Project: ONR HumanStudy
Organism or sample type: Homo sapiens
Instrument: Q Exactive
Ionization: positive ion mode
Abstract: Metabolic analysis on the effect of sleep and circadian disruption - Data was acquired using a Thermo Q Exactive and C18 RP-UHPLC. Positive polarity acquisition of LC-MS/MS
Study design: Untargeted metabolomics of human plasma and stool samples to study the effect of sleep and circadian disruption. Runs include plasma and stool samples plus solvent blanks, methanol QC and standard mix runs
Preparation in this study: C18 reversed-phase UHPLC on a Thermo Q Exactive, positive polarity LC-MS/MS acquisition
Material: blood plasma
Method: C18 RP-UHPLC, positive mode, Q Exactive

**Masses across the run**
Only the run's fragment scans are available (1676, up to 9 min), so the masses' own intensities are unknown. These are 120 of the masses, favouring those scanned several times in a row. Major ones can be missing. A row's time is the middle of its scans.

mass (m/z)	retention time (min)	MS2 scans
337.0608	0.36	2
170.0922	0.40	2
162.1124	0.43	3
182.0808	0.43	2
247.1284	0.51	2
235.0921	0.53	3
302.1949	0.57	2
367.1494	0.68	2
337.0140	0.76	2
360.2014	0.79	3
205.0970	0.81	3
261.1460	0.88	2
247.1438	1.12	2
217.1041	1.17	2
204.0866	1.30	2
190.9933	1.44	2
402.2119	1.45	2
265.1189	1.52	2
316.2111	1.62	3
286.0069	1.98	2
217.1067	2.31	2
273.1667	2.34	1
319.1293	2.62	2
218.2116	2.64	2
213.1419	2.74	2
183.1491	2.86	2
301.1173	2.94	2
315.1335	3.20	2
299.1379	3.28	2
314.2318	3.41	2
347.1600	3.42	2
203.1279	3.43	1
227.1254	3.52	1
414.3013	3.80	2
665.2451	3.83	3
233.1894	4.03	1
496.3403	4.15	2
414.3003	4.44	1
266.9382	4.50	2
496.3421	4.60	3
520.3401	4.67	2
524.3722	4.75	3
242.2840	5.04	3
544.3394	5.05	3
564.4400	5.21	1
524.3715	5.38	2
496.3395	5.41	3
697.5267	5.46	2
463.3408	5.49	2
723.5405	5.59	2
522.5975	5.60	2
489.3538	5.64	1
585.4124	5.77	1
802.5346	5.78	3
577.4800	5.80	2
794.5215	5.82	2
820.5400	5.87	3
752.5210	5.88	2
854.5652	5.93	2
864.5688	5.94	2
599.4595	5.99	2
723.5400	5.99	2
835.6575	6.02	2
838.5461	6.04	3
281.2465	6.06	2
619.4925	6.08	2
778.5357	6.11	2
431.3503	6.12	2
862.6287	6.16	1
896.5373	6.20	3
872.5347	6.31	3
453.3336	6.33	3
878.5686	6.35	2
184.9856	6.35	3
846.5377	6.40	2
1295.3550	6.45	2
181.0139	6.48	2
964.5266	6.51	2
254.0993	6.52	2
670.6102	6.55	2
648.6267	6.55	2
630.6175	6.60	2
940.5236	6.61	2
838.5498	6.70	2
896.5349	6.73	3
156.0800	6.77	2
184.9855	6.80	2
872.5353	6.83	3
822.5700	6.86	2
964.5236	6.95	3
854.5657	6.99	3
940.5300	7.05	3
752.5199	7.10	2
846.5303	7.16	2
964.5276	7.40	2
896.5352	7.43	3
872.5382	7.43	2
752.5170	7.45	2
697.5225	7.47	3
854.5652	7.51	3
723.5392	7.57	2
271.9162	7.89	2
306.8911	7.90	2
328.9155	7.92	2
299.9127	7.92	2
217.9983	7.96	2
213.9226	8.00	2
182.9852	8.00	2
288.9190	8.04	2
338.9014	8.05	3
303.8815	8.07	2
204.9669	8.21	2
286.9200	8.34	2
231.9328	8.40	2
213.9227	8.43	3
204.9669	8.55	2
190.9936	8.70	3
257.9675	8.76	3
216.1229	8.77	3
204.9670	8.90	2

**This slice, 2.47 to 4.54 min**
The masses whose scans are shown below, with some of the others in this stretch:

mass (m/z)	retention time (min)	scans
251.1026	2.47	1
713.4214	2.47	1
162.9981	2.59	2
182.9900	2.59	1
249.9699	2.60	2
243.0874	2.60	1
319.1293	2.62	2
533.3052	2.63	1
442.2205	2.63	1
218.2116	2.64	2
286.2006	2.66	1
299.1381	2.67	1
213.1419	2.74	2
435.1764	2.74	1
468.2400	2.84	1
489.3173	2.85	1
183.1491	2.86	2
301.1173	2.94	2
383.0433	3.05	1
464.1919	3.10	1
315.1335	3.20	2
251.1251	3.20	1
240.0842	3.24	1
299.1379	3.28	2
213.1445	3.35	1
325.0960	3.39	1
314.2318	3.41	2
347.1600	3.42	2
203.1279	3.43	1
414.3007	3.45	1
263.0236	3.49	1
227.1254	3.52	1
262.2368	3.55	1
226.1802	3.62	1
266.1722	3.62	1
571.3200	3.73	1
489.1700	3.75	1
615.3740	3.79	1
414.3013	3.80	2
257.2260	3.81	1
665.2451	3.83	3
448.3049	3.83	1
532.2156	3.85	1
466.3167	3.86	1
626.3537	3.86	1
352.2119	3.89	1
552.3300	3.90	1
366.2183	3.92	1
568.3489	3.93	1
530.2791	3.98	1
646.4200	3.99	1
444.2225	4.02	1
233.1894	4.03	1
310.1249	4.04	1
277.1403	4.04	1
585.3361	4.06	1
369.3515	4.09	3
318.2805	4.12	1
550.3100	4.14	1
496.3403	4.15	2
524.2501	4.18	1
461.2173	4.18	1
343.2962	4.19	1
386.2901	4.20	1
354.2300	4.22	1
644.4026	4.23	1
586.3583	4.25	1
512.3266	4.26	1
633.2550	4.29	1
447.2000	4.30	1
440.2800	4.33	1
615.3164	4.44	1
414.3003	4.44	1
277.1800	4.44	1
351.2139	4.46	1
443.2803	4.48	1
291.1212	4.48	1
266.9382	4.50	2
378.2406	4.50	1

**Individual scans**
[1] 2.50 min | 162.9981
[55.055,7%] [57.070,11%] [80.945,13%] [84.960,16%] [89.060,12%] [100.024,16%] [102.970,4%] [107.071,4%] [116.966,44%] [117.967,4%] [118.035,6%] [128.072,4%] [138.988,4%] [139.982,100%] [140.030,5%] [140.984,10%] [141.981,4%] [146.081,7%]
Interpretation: Reads as inorganic or metal-containing ion. Confidence 0.80.

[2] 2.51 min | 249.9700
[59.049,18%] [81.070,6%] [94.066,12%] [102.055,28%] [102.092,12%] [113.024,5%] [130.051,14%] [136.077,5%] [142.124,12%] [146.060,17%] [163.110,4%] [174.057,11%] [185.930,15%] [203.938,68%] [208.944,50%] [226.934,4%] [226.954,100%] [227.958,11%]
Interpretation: Probably not a sample metabolite as such: iron adduct ion, FeC5H10N2O4S+. Confidence 0.63.

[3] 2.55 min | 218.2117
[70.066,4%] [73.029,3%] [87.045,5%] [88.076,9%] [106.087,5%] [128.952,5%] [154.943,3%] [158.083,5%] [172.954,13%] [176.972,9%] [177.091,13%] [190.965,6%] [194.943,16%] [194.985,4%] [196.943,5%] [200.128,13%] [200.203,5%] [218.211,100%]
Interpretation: Best ion formula, uncertain: C12H28NO2+. This scan alone may not settle the call.

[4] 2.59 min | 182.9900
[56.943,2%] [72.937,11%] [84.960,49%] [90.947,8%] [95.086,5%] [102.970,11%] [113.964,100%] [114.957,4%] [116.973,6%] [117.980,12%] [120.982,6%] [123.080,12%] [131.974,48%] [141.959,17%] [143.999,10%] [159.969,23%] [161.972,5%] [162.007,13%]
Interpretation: Reads as inorganic or metal-containing ion. Confidence 0.80.

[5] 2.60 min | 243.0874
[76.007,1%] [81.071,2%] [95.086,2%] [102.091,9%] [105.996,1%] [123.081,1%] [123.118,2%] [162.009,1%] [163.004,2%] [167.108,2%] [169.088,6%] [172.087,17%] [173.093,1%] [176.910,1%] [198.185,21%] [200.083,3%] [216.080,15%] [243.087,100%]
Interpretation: Best structure, with high confidence: lumichrome, Cc1cc2nc3[nH]c(=O)[nH]c(=O)c3nc2cc1C (C12H10N4O2, [M+H]+).

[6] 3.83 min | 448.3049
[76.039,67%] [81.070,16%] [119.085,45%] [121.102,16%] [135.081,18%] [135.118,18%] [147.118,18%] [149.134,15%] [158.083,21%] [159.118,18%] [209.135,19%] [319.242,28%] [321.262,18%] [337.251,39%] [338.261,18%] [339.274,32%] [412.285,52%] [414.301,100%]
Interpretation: The ion is C26H42NO5+. Confidence 1.00. Likely class: Steroids and steroid derivatives.
Fragment ions:
- 76.039 C2H6NO2+
- 81.070 C6H9+
- 119.085 C9H11+
- 135.081 C9H11O+
- 319.242 C24H31+
- 321.262 C17H37O5+
- 337.251 C24H33O+
- 338.261 C24H34O+•
- 412.285 C26H38NO3+

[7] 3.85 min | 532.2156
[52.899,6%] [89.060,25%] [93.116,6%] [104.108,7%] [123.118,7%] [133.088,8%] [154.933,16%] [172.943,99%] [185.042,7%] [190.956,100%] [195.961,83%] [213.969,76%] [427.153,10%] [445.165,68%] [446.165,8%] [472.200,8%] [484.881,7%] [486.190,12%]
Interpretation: Small ions: 104.108 C5H14NO+, 89.060 C4H9O2+. Possible markers: 89.060 (polyethylene glycol unit). No formula scored well. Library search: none.

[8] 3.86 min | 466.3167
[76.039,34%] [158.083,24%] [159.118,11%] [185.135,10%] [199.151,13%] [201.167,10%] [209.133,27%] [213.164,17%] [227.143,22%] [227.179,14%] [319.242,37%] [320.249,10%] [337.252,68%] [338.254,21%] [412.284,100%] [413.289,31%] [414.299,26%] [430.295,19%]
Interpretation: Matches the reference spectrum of glycocholic acid. Formula C26H43NO6, ion [M+H]+, structure CC(CCC(=O)NCC(=O)O)C1CCC2C3C(O)CC4CC(O)CCC4(C)C3CC(O)C12C. A positional isomer or stereoisomer could give the same spectrum.
Fragment ions:
- 76.039 C2H6NO2+
- 209.133 C16H17+
- 213.164 C16H21+
- 227.143 C16H19O+
- 227.179 C17H23+
- 319.242 C24H31+
- 337.252 C24H33O+
- 412.284 C26H38NO3+
- 430.295 C26H40NO4+

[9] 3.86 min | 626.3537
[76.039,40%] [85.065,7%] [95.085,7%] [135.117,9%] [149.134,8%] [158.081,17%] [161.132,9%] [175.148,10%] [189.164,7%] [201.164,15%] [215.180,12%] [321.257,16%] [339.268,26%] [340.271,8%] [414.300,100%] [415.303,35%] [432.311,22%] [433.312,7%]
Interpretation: [M+H]+ of C32H51NO11; a weak lead is Glycochenodeoxycholic acid 3-glucuronide, CC(CCC(=O)NCC(=O)O)C1CCC2C3C(O)CC4CC(OC5OC(C(=O)O)C(O)C(O)C5O)CCC4(C)C3CCC12C or something close to it. Confidence 0.51.
Fragment ions:
- 76.039 C2H6NO2+
- 85.065 C5H9O+
- 95.085 C7H11+
- 135.117 C10H15+
- 158.081 C7H12NO3+
- 161.132 C12H17+
- 175.148 C13H19+
- 189.164 C14H21+
- 201.164 C15H21+
- 215.180 C16H23+
- 321.257 C24H33+
- 339.268 C24H35O+
- 414.300 C26H40NO3+
- 432.311 C26H42NO4+
Ranked candidates for C32H51NO11 [M+H]+:
- Glycochenodeoxycholic acid 3-glucuronide, CC(CCC(=O)NCC(=O)O)C1CCC2C3C(O)CC4CC(OC5OC(C(=O)O)C(O)C(O)C5O)CCC4(C)C3CCC12C, p=17%
- CC(CCC(=O)NCC(=O)O)C1CCC2C3CCC4CC(OC5OC(C(=O)O)C(O)C(O)C5O)CCC4(C)C3CC(O)C12C (in silico), p=4%
- not listed, p=79%

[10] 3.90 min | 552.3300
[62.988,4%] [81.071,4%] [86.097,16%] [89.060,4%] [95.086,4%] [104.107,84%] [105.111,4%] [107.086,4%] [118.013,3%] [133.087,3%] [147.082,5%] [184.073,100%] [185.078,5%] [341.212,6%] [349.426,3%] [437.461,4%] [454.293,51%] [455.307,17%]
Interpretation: A weak lead: LPC 18:2;O2, C26H50NO9P, [M+H]+. Confidence 0.86.
Fragment ions:
- 86.097 C5H12N+
- 89.060 C4H9O2+
- 104.107 C5H14NO+
- 184.073 C5H15NO4P+
- 454.293 C21H45NO7P+

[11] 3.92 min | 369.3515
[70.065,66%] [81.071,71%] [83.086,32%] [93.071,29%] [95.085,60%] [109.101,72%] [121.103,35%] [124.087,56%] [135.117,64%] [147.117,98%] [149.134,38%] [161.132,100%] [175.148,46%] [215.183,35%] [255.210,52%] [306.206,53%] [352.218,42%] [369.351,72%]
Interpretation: Small ions: 161.132 C12H17+, 147.117 C11H15+, 135.117 C10H15+, 109.101 C8H13+, 95.085 C7H11+, 93.071 C7H9+, 83.086 C6H11+, 81.071 C6H9+, 70.065 C4H8N+. Possible markers: 70.065 (proline immonium). No formula scored well. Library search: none.

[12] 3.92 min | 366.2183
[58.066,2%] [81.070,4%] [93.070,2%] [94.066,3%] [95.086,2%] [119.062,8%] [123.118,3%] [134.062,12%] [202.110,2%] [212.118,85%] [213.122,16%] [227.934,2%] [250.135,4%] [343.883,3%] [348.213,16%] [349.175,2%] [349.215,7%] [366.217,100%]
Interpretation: C22H28N3O2+; most likely C22H27N3O2 as [M+H]+. No structure assigned. Confidence 0.88.
Fragment ions:
- 81.070 C6H9+
- 119.062 C7H7N2+
- 212.118 C13H14N3+
- 366.217 C22H28N3O2+ precursor

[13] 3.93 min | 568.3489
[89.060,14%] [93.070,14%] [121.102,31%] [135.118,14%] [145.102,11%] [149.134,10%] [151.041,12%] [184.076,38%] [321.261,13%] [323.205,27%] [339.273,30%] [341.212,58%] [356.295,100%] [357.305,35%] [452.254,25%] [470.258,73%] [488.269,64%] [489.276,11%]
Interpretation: Small ions: 93.070 C7H9+, 89.060 C4H9O2+. No formula scored well. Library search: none.

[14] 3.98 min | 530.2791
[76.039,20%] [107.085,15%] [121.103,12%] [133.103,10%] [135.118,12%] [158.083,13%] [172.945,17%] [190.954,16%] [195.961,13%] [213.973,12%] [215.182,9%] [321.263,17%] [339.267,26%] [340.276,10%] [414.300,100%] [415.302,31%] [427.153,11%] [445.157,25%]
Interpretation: Likely glycodeoxycholic acid 3-sulfate, CC(CCC(=O)NCC(=O)O)C1CCC2C3CCC4CC(OS(=O)(=O)O)CCC4(C)C3CC(O)C12C or a close isomer (C26H43NO8S, [M+H]+). Confidence 0.76.
Fragment ions:
- 76.039 C2H6NO2+
- 107.085 C8H11+
- 215.182 C13H27S+
- 339.267 C24H35O+
- 340.276 C24H36O+•
Ranked candidates for C26H43NO8S [M+H]+:
- glycodeoxycholic acid 3-sulfate, CC(CCC(=O)NCC(=O)O)C1CCC2C3CCC4CC(OS(=O)(=O)O)CCC4(C)C3CC(O)C12C, p=39%
- CC(CCC(=O)NCC(=O)O)C1CCC2C3C(O)CC4CC(OS(=O)(=O)O)CCC4(C)C3CCC12C, p=14%
- not listed, p=47%

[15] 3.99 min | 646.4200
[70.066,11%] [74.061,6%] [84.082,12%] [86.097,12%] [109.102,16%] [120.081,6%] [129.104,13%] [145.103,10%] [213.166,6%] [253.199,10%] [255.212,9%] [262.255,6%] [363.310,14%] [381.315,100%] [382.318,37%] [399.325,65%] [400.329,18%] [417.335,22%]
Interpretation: Best ion formula, uncertain: C33H60NO11+.

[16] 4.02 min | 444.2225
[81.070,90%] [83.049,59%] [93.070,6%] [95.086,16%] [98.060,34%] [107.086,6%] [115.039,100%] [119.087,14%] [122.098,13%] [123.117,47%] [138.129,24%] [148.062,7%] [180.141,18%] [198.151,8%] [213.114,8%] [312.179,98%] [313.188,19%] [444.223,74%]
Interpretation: Mass differences fit C5H8O4 to 312.179. Small ions: 123.117 C9H15+, 119.087 C9H11+, 115.039 C5H7O3+, 107.086 C8H11+, 95.086 C7H11+, 93.070 C7H9+, 81.070 C6H9+. No formula scored well. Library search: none.

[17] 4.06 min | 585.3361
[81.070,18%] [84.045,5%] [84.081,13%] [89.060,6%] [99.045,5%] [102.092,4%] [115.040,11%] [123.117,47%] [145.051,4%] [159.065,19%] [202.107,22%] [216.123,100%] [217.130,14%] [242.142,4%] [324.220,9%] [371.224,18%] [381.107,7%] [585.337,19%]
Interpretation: Best ion formula, uncertain: C29H49N2O10+. Confidence 0.58.
Fragment ions:
- 81.070 C6H9+
- 84.045 C4H6NO+
- 84.081 C5H10N+
- 89.060 C4H9O2+
- 99.045 C5H7O2+
- 102.092 C5H12NO+
- 123.117 C9H15+
- 159.065 C7H11O4+
- 202.107 C9H16NO4+
- 216.123 C10H18NO4+
- 585.337 C29H49N2O10+ precursor

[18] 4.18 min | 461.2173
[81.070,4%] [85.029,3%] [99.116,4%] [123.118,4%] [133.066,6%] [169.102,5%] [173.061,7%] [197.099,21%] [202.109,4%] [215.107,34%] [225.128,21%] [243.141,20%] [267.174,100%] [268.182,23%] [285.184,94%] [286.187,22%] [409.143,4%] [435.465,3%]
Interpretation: C25H33O8+; most likely C25H32O8 as [M+H]+. No structure assigned. Confidence 0.87.
Fragment ions:
- 133.066 C9H9O+
- 169.102 C13H13+
- 215.107 C14H15O2+
- 225.128 C16H17O+
- 267.174 C19H23O+
- 268.182 C19H24O+•
- 285.184 C19H25O2+

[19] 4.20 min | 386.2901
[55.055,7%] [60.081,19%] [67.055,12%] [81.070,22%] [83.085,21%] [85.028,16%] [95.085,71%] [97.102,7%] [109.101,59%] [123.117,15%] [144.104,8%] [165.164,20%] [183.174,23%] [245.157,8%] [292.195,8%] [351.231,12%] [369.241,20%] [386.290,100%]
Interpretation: C21H40NO5+; most likely C21H39NO5 as [M+H]+. No structure assigned. Confidence 0.81.
Fragment ions:
- 55.055 C4H7+
- 60.081 C3H10N+
- 67.055 C5H7+
- 81.070 C6H9+
- 83.085 C6H11+
- 85.028 C4H5O2+
- 95.085 C7H11+
- 97.102 C7H13+
- 109.101 C8H13+
- 123.117 C9H15+
- 165.164 C12H21+
- 183.174 C12H23O+
- 386.290 C21H40NO5+ precursor

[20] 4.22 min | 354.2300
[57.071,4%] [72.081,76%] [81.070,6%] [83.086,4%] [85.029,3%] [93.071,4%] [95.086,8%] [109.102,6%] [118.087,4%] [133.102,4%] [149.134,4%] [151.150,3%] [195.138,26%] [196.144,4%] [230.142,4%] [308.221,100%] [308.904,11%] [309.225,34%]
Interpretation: Small ions: 109.102 C8H13+, 95.086 C7H11+, 81.070 C6H9+, 72.081 C4H10N+. No formula scored well. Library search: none.

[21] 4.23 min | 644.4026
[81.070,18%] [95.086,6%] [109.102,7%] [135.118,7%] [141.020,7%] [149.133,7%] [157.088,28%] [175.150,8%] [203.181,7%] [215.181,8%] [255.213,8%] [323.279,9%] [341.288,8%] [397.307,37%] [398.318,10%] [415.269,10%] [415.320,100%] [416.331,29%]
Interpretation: Small ions: 149.133 C11H17+, 109.102 C8H13+, 95.086 C7H11+, 81.070 C6H9+. No formula scored well. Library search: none.

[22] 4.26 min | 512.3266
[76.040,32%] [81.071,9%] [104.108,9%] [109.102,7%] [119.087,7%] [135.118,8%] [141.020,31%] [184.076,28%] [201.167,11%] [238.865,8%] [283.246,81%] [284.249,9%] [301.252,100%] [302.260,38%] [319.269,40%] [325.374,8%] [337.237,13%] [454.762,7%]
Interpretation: Small ions: 135.118 C10H15+, 109.102 C8H13+, 104.108 C5H14NO+, 81.071 C6H9+, 76.040 C2H6NO2+. No formula scored well. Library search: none.

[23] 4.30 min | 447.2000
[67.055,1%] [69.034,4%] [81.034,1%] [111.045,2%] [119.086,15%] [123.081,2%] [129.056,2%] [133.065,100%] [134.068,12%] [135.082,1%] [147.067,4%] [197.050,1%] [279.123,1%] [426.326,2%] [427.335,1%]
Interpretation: C24H31O8+; most likely C24H30O8 as [M+H]+. No structure assigned. Confidence 0.89.
Fragment ions:
- 69.034 C4H5O+
- 119.086 C9H11+
- 133.065 C9H9O+

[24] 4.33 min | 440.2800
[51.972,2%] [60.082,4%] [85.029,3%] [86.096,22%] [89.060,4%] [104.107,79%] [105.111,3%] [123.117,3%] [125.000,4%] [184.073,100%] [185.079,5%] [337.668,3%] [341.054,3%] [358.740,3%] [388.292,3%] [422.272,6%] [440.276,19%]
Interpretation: The ion is C20H43NO7P+. Confidence 1.00. Likely class: Glycerophospholipids.
Fragment ions:
- 86.096 C5H12N+
- 104.107 C5H14NO+
- 184.073 C5H15NO4P+
- 440.276 C20H43NO7P+ precursor

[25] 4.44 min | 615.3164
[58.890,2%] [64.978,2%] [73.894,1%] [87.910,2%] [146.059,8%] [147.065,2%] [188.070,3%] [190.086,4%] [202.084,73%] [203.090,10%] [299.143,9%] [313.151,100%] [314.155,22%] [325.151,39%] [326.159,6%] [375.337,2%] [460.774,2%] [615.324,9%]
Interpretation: [M+Na]+ of C33H44N4O6, probably Urobilinogen, CCC1=C(C)C(Cc2[nH]c(Cc3[nH]c(CC4NC(=O)C(C)=C4CC)c(C)c3CCC(=O)O)c(CCC(=O)O)c2C)NC1=O. Confidence 0.72.
Fragment ions:
- 146.059 C9H8NO+
- 202.084 C10H13NNaO2+
- 299.143 C22H19O+
Ranked candidates for C33H44N4O6 [M+Na]+:
- Urobilinogen, CCC1=C(C)C(Cc2[nH]c(Cc3[nH]c(CC4NC(=O)C(C)=C4CC)c(C)c3CCC(=O)O)c(CCC(=O)O)c2C)NC1=O, p=72%
- CCC1=C(C)C(Cc2[nH]c(Cc3[nH]c(CC4NC(=O)C(CC)=C4C)c(C)c3CCC(=O)O)c(CCC(=O)O)c2C)NC1=O, p=8%
- not listed, p=20%

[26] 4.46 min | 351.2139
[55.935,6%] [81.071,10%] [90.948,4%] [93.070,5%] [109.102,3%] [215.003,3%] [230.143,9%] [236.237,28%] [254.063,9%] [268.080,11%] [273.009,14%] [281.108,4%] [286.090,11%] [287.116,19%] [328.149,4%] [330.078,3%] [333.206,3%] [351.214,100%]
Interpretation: Best ion formula, uncertain: C20H31O5+. This scan alone may not settle the call.

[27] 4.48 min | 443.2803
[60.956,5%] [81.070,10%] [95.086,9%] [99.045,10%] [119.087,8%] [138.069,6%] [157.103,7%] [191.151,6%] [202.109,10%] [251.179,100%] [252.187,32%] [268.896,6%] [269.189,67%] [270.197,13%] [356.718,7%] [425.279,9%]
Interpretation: Small ions: 119.087 C9H11+, 95.086 C7H11+, 81.070 C6H9+. No formula scored well. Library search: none.

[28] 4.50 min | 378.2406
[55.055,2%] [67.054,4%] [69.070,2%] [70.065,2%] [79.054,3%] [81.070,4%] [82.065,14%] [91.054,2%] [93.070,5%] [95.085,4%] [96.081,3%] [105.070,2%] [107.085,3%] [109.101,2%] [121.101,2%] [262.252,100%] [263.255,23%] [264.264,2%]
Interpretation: The ion is C18H37NO5P+.

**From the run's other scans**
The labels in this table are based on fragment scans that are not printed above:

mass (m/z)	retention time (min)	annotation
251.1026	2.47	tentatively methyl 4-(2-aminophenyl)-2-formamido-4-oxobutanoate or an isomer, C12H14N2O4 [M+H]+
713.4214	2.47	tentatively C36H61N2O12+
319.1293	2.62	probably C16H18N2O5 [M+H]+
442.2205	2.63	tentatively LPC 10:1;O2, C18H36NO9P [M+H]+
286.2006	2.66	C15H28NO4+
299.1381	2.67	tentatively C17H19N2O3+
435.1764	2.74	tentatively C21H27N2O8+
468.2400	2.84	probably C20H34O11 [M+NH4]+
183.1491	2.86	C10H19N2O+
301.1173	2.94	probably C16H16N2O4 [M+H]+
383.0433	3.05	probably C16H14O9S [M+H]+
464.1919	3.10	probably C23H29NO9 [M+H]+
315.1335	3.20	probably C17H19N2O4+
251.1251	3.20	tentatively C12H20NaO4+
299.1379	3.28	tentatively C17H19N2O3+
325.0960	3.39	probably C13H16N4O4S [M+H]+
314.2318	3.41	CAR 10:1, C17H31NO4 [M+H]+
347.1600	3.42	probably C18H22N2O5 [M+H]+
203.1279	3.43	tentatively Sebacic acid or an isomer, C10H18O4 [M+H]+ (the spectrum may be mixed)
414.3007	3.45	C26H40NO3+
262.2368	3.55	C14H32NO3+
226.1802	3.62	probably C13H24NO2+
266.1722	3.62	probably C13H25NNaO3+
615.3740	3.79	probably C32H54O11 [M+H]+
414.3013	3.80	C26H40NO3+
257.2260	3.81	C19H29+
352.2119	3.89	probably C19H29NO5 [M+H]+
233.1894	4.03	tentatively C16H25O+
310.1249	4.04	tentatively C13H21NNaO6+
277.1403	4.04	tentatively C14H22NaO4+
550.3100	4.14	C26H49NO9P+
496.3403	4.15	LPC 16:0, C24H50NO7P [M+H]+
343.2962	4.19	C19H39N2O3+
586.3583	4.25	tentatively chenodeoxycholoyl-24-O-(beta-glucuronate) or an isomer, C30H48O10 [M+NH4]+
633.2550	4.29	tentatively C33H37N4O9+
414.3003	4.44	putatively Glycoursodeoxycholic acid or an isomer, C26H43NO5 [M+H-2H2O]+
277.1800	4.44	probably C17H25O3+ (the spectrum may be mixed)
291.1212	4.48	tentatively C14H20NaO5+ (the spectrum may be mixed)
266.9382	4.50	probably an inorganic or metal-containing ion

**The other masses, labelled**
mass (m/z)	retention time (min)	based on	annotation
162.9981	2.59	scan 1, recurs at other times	probably an inorganic or metal-containing ion (perhaps background, or a peak's tail)
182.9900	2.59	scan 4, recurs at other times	probably an inorganic or metal-containing ion (perhaps background, or a peak's tail)
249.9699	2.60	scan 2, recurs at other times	probably an iron adduct ion (perhaps background, or a peak's tail)
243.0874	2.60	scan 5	likely lumichrome, C12H10N4O2 [M+H]+
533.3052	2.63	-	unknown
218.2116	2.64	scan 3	tentatively C12H28NO2+
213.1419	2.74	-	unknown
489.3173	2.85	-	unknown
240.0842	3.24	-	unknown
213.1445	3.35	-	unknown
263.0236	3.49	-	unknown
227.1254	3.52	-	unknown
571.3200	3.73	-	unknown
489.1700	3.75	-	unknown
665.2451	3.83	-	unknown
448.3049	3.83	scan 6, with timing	probably [M+H-H2O]+ of the molecule that gives 466.3167 (putatively glycocholic acid)
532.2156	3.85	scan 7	unknown
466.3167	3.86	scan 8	putatively glycocholic acid, C26H43NO6 [M+H]+
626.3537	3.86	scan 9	tentatively Glycochenodeoxycholic acid 3-glucuronide or an isomer, C32H51NO11 [M+H]+
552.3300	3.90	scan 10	tentatively LPC 18:2;O2, C26H50NO9P [M+H]+
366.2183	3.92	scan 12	probably C22H27N3O2 [M+H]+
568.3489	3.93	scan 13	unknown
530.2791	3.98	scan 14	likely glycodeoxycholic acid 3-sulfate or an isomer, C26H43NO8S [M+H]+
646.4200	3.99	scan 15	tentatively C33H60NO11+
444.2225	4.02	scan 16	unknown
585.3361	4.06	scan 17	tentatively C29H49N2O10+
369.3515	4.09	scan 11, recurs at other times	unknown (perhaps background, or a peak's tail)
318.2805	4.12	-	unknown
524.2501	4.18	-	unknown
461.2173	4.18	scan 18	probably C25H32O8 [M+H]+
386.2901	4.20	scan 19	probably C21H39NO5 [M+H]+
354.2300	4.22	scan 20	unknown
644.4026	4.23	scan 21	unknown
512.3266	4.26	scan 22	unknown
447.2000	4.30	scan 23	probably C24H30O8 [M+H]+
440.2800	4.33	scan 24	C20H43NO7P+
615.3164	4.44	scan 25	likely Urobilinogen, C33H44N4O6 [M+Na]+
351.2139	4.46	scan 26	tentatively C20H31O5+
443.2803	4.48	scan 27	unknown
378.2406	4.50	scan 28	probably C18H37NO5P+

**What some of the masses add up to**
- At 3.86 min, 2 masses probably come from one molecule, putatively glycocholic acid (C26H43NO6): 466.3167 [M+H]+ and 448.3049 [M+H-H2O]+.